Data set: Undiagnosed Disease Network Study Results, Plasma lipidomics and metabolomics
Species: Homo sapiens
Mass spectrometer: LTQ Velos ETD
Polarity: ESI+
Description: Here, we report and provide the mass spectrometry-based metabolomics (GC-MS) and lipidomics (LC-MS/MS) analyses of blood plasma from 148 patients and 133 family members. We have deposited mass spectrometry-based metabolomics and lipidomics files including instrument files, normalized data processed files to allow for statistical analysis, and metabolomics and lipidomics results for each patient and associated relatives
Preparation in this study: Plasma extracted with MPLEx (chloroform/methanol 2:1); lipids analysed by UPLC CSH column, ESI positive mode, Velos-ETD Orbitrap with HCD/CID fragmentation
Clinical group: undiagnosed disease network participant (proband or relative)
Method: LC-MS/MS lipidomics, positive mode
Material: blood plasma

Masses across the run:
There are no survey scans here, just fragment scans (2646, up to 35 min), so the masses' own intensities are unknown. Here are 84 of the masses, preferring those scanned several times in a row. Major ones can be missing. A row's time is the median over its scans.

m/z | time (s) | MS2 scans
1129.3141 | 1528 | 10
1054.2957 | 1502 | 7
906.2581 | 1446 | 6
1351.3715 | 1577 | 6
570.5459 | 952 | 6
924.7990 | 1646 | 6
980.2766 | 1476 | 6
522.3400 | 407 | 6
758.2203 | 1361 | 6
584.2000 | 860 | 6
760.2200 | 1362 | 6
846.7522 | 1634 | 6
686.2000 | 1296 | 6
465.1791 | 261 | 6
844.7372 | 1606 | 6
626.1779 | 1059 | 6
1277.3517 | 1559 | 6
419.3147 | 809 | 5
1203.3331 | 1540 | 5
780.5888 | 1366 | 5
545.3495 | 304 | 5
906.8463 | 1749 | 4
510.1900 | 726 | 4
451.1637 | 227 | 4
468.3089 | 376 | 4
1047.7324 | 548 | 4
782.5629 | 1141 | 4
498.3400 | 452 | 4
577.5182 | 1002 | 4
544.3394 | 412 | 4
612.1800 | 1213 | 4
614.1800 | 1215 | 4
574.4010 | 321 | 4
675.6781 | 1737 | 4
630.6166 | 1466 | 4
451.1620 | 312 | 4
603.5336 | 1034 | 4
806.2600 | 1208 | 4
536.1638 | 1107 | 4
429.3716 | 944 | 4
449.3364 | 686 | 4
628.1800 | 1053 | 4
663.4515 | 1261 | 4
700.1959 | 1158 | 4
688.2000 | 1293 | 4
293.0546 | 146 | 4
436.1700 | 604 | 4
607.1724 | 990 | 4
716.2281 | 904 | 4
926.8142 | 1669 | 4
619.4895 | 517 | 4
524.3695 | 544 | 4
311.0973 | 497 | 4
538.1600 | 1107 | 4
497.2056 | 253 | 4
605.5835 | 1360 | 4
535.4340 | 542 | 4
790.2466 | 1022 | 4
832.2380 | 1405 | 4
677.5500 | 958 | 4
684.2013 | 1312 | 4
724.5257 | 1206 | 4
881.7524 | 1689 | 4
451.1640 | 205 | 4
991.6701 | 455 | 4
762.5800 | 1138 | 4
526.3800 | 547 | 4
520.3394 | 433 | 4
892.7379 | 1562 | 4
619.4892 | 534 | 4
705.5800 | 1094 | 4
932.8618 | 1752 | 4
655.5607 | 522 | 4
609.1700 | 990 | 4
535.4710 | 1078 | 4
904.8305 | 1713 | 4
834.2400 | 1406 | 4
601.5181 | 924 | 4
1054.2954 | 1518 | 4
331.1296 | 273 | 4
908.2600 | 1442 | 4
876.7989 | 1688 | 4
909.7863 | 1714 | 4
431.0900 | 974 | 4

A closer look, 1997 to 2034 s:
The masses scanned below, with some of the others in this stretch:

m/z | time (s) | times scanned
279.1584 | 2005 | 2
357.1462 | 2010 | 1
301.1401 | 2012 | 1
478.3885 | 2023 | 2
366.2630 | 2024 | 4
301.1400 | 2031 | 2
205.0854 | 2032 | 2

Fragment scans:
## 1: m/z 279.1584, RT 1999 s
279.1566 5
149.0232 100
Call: C16H23O4+; most likely C16H22O4 as [M+H]+. No structure assigned. Class: Benzene and substituted derivatives.
Assigned peaks: 149.0232 = C8H5O3+; 279.1566 = C16H23O4+ precursor
Chance of each structure for C16H22O4 [M+H]+: Dibutyl phthalate, CCCCOC(=O)c1ccccc1C(=O)OCCCC 0.27; Diisobutyl phthalate, CC(C)COC(=O)c1ccccc1C(=O)OCC(C)C 0.07; Octyl hydrogen phthalate, CCCCCCCCOC(=O)c1ccccc1C(=O)O 0.06; other 0.60

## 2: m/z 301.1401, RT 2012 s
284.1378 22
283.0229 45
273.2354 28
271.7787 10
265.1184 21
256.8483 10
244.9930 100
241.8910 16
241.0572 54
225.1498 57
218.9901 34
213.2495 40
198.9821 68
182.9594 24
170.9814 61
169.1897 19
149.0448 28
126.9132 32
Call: Ion formula probably C16H22NaO4+. This scan alone may not settle the call.

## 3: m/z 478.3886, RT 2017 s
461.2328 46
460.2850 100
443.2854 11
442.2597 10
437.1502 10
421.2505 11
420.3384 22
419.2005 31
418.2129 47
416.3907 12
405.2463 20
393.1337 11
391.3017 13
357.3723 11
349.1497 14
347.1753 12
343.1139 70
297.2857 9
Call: Ion formula probably C29H52NO4+. This scan alone may not settle the call. Some main peaks are unassigned, so the spectrum may be mixed.

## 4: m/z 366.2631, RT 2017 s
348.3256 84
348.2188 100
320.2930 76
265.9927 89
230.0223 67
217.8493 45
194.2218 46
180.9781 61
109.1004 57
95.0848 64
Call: Ion formula probably C21H36NO4+. This scan alone may not settle the call.

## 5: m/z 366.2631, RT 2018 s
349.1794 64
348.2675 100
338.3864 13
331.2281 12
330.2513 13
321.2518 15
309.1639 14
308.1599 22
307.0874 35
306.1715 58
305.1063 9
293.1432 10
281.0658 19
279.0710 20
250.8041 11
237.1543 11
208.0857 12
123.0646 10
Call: Ion formula probably C21H36NO4+. Some main peaks are unassigned, so the spectrum may be mixed.

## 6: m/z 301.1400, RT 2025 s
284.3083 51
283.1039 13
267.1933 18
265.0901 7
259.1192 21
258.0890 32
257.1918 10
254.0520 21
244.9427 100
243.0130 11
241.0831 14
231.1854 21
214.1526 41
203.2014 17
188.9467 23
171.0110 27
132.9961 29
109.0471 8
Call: Ion formula probably C16H22NaO4+. This scan alone may not settle the call.

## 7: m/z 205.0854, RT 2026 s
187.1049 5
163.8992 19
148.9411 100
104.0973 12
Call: Ion formula probably C12H13O3+. This scan alone may not settle the call. Some main peaks are unassigned, so the spectrum may be mixed.

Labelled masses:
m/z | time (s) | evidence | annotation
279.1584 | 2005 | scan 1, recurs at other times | probably C16H22O4 [M+H]+ (perhaps background, or a peak's tail)
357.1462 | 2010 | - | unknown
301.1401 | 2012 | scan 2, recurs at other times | tentatively C16H22NaO4+ (perhaps background, or a peak's tail)
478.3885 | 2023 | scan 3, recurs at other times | tentatively C29H52NO4+ (the spectrum may be mixed) (perhaps background, or a peak's tail)
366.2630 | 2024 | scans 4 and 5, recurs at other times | tentatively C21H36NO4+ (perhaps background, or a peak's tail)
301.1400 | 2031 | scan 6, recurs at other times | tentatively C16H22NaO4+ (perhaps background, or a peak's tail)
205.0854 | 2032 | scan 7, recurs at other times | tentatively C12H13O3+ (the spectrum may be mixed) (perhaps background, or a peak's tail)